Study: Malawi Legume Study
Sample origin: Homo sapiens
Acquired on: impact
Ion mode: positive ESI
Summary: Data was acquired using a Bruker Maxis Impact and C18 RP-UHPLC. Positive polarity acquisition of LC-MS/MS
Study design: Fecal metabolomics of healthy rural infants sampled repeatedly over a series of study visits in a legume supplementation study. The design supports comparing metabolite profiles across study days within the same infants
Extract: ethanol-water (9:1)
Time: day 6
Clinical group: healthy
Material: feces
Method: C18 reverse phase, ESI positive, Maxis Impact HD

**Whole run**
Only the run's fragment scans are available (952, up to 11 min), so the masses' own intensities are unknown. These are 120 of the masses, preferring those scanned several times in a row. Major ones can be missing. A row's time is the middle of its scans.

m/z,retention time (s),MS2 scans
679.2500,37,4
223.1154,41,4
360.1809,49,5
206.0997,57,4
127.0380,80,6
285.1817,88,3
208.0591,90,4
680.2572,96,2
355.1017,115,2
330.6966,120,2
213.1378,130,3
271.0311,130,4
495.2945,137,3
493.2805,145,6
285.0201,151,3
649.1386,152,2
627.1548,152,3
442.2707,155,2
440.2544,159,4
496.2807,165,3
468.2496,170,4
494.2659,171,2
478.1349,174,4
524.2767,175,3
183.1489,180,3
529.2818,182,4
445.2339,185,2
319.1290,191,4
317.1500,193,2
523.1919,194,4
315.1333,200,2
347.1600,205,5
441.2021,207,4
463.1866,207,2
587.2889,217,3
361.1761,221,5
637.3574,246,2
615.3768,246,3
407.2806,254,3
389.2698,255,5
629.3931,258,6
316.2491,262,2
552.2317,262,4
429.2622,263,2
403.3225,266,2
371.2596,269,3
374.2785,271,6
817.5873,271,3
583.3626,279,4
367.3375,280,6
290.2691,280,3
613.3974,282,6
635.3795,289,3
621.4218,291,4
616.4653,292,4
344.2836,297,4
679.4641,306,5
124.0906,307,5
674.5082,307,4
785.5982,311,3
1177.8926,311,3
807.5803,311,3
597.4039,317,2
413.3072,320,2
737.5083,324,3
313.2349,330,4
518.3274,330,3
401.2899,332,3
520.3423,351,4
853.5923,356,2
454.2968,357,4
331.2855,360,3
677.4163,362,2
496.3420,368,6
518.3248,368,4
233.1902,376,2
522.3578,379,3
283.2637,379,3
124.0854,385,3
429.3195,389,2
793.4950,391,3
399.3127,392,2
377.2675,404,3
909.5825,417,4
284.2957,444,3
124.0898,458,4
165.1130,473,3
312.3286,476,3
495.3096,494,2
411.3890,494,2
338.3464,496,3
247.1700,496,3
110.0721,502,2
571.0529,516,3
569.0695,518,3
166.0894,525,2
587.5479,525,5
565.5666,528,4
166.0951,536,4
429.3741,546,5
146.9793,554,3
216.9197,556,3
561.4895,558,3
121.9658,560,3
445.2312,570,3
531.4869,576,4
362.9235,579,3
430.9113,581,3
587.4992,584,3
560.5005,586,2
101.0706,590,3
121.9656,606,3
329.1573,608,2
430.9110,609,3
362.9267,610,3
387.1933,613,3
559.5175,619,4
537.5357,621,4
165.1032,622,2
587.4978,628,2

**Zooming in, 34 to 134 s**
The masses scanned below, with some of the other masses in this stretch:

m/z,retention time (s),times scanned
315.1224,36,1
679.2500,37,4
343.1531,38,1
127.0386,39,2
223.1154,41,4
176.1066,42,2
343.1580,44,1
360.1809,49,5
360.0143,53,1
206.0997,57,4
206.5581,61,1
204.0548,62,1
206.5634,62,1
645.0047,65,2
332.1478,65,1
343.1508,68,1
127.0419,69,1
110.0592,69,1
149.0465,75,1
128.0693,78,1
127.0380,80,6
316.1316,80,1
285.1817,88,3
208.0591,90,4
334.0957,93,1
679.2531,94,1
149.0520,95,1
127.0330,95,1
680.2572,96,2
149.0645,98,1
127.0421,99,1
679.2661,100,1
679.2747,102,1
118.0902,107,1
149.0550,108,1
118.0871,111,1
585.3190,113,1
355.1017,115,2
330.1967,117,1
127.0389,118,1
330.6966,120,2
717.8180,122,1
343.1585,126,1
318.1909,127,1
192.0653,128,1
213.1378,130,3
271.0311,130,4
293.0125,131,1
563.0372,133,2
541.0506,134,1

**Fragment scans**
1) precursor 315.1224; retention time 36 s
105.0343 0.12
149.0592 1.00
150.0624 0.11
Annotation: [M+H]+ of C18H18O5, probably Diethylene glycol dibenzoate, O=C(OCCOCCOC(=O)c1ccccc1)c1ccccc1.
Possible structures for C18H18O5 [M+H]+ (probability):
Diethylene glycol dibenzoate, O=C(OCCOCCOC(=O)c1ccccc1)c1ccccc1: 0.84
none of these: 0.16

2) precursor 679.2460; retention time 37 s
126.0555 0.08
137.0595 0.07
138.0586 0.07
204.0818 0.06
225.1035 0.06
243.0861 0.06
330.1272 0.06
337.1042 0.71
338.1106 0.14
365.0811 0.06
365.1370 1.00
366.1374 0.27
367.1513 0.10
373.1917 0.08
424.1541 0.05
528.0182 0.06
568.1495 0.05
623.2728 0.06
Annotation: Tentative composition C35H35N8O5S+.
Possible structures for C35H34N8O5S [M+H]+ (probability):
[C-]#[N+]C(=Cc1cc2c(s1)-c1ccc(N(C)CCOC(=O)NCc3ccc(COc4nc(N)nc5nc[nH]c45)cc3)cc1C2(C)C)C(=O)OC: 0.32
COC(=O)C(C#N)=Cc1cc2c(s1)-c1ccc(N(C)CCOC(=O)NCc3ccc(COc4nc(N)nc5nc[nH]c45)cc3)cc1C2(C)C: 0.10
none of these: 0.58

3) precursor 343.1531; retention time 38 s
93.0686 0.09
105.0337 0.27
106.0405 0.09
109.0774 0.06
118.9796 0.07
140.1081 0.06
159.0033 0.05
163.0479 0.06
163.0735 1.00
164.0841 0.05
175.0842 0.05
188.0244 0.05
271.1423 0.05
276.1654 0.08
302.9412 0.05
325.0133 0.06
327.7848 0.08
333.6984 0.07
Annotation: Composition C20H23O5+; not identified further. This scan alone may not settle the call. Some main peaks are unassigned, so the spectrum may be mixed.

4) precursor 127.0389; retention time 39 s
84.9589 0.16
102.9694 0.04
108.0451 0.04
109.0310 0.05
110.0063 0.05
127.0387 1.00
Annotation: Tentative composition C6H7O3+.

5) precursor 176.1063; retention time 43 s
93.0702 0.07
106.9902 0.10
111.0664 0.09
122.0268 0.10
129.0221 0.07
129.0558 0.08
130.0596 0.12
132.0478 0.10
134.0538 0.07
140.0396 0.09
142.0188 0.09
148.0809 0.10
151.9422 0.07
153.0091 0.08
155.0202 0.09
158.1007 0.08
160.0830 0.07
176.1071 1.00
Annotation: Tentative composition C11H14NO+. This scan alone may not settle the call.

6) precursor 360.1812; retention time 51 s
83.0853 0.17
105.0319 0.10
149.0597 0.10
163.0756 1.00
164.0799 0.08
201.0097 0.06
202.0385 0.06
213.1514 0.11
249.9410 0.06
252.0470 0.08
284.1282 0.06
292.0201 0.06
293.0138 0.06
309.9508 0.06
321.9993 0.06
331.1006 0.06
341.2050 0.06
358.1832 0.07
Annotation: Tentative composition C20H26NO5+.
Possible structures for C20H22O5 [M+NH4]+ (probability):
Di(propylene glycol) dibenzoate, CC(COCC(C)OC(=O)c1ccccc1)OC(=O)c1ccccc1: 0.23
none of these: 0.77

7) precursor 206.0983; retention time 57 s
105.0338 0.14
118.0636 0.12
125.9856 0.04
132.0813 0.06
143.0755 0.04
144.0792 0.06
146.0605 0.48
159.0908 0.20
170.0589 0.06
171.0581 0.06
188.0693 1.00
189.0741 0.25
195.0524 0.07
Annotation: Tentative composition C15H12N+. Possibly formed in the source. Some main peaks are unassigned, so the spectrum may be mixed.

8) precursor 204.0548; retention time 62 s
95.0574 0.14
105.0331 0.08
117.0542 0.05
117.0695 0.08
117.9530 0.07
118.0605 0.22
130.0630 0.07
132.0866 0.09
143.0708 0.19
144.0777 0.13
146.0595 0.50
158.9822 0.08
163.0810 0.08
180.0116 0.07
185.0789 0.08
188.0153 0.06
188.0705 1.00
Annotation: Probably not a sample metabolite as such: calcium adduct ion, CaC6H14NO4+.

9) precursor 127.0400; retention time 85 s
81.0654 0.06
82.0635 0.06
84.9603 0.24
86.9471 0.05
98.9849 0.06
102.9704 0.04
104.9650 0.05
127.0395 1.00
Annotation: Tentative composition C6H7O3+. This scan alone may not settle the call.

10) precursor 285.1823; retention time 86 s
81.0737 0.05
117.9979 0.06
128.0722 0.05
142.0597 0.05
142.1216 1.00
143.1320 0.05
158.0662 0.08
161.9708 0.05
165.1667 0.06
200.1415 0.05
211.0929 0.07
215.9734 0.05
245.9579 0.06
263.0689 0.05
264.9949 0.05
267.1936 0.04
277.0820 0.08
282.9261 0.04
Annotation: Likely formula C14H24N2O4 ([M+H]+, ion C14H25N2O4+). This scan alone may not settle the call.

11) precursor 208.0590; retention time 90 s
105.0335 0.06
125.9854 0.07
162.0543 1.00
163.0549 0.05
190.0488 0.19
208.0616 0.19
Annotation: Neutral losses: H2O to 190.0488, CH2O2 to 162.0543. Likely formula C10H9NO4 ([M+H]+, ion C10H10NO4+). This scan alone may not settle the call.

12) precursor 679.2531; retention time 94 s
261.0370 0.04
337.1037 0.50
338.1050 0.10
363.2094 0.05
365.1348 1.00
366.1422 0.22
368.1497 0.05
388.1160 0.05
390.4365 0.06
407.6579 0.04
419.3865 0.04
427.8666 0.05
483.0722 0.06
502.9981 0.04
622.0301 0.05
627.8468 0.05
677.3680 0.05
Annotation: Candidate ion formulas, none certain: C38H40NaO10+ 0.11. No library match.

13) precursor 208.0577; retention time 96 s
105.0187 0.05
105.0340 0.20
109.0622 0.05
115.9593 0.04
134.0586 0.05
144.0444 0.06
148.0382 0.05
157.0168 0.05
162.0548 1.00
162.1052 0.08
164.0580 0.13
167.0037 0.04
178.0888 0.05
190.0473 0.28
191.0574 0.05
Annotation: Composition C10H10NO4+; not identified further.

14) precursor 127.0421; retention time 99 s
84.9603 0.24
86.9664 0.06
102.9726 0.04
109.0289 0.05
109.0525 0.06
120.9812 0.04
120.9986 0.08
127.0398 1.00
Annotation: Likely inorganic or metal-containing ion.

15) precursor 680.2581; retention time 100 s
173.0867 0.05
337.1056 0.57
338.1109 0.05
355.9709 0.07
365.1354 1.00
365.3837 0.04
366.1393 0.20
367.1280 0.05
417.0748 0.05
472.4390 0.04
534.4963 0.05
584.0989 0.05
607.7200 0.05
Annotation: Candidate ion formulas, none certain: C32H42NO15+ 0.12. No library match.

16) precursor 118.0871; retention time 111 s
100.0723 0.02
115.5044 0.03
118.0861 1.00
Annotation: Tentative composition C5H12NO2+. Possibly formed in the source.

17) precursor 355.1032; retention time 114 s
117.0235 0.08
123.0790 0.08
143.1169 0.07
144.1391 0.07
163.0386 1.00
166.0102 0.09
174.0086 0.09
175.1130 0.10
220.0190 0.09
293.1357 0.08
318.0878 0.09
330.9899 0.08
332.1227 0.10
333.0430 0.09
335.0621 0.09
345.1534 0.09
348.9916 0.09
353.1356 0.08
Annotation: Likely formula C16H18O9 ([M+H]+, ion C16H19O9+).
Possible structures for C16H18O9 [M+H]+ (probability):
Chlorogenic Acid, O=C(C=Cc1ccc(O)c(O)c1)OC1CC(O)(C(=O)O)CC(O)C1O: 0.10
O=COC1(O)CC(O)C(O)C(OC(=O)C=Cc2ccc(O)c(O)c2)C1: 0.06
none of these: 0.84

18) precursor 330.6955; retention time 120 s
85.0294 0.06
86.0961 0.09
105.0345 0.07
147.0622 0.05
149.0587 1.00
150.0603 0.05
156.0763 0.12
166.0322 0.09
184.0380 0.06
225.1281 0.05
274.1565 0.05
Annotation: Small ions: 86.0961 C5H12N+, 85.0294 C4H5O2+. Formula: undetermined. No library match.

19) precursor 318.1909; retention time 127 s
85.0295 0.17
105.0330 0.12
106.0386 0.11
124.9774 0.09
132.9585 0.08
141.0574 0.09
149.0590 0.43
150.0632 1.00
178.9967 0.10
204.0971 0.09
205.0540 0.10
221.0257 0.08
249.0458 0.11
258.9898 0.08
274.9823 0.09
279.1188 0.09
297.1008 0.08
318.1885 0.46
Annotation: Composition C15H28NO6+; not identified further. This scan alone may not settle the call. Some main peaks are unassigned, so the spectrum may be mixed.

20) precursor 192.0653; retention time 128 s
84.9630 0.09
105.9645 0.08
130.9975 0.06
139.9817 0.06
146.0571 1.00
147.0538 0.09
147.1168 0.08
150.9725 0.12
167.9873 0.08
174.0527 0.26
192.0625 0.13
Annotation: Tentative composition C10H10NO3+.

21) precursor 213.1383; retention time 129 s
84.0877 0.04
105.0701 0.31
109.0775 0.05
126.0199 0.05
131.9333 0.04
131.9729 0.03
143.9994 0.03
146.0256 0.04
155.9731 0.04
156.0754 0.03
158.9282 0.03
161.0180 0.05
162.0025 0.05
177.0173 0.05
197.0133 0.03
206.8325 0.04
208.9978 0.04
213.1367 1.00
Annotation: Small ions: 105.0701 C8H9+. Formula: undetermined. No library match.

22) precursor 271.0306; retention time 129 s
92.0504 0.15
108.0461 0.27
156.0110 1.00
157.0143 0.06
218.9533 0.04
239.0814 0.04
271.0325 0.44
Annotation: Peaks explained: 156.0110 C6H6NO2S+, 92.0504 C6H6N+. Best structure, with high confidence: sulfamethizole, Cc1nnc(NS(=O)(=O)c2ccc(N)cc2)s1 (C9H10N4O2S2, [M+H]+).
Possible structures for C9H10N4O2S2 [M+H]+ (probability):
sulfamethizole, Cc1nnc(NS(=O)(=O)c2ccc(N)cc2)s1: 0.90
none of these: 0.10

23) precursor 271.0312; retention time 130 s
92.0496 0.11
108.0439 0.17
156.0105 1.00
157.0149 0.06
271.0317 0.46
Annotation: Level 2: sulfamethizole | C9H10N4O2S2 | [M+H]+ | c1cc(S(=O)(=O)Nc2nnc(C)s2)ccc1N

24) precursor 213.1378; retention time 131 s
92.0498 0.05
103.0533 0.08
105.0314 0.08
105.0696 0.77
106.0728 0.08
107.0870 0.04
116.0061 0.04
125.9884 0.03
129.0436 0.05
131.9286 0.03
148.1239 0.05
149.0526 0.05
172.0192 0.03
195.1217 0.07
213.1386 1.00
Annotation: Fragments: 105.0696 C8H9+, 103.0533 C8H7+, 92.0498 C6H6N+. Composition C14H17N2+; not identified further.
Possible structures for C14H17N2 [M]+ (probability):
3-methyl-1-[(3-methylphenyl)methyl]pyridin-1-ium-2-amine, Cc1cccc(C[n+]2cccc(C)c2N)c1: 0.16
4-methyl-1-[(3-methylphenyl)methyl]pyridin-1-ium-2-amine, Cc1cccc(C[n+]2ccc(C)cc2N)c1: 0.16
5-methyl-1-[(3-methylphenyl)methyl]pyridin-1-ium-2-amine, Cc1cccc(C[n+]2cc(C)ccc2N)c1: 0.13
none of these: 0.55

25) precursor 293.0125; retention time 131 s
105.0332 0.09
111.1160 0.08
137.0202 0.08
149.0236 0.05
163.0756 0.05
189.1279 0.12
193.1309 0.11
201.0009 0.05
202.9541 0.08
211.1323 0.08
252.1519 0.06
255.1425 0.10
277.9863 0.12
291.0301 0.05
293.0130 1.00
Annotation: Appears at about the same time as scan 22, and together they fit one molecule, C9H10N4O2S2, as [M+H]+ there and [M+Na]+ here. So this ion is probably C9H10N4NaO2S2+.

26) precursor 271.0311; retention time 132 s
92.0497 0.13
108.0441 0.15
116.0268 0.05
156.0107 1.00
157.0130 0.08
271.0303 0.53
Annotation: Level 2: sulfamethizole | C9H10N4O2S2 | [M+H]+ | Cc1nnc(NS(=O)(=O)c2ccc(N)cc2)s1

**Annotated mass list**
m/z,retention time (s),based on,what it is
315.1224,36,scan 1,"likely Diethylene glycol dibenzoate, C18H18O5 [M+H]+, usually a lab contaminant"
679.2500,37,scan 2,tentatively C35H35N8O5S+
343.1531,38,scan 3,probably C20H23O5+ (the spectrum may be mixed)
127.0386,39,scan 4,tentatively C6H7O3+
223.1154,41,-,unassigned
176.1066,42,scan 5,tentatively C11H14NO+
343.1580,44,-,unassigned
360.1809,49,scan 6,tentatively C20H26NO5+
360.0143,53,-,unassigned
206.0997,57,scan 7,tentatively C15H12N+ (the spectrum may be mixed)
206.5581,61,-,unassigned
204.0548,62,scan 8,probably a calcium adduct ion
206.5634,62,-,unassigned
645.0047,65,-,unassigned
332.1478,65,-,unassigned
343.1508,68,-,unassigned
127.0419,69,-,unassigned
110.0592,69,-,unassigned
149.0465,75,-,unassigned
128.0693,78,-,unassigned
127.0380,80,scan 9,tentatively C6H7O3+
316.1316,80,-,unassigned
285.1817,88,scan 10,probably C14H24N2O4 [M+H]+
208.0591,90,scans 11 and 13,probably C10H9NO4 [M+H]+
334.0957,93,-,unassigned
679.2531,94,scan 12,unassigned
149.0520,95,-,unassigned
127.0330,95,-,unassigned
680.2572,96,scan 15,unassigned
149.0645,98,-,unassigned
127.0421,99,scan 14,probably an inorganic or metal-containing ion
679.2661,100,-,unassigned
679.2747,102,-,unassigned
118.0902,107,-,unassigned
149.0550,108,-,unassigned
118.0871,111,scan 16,tentatively C5H12NO2+
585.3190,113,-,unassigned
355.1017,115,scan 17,probably C16H18O9 [M+H]+
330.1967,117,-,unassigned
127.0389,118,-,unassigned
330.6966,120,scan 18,unassigned
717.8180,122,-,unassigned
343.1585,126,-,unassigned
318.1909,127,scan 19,probably C15H28NO6+ (the spectrum may be mixed)
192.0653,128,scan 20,tentatively C10H10NO3+
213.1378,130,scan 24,C14H17N2+
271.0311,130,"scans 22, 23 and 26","sulfamethizole, C9H10N4O2S2 [M+H]+, often an added standard"
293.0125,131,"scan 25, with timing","probably [M+Na]+ of the molecule that gives 271.0311 (sulfamethizole), often an added standard"
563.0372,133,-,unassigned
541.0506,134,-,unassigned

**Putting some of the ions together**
- At 130 s, 2 masses probably come from one molecule, sulfamethizole (C9H10N4O2S2), often an added standard: 271.0311 [M+H]+ and 293.0125 [M+Na]+.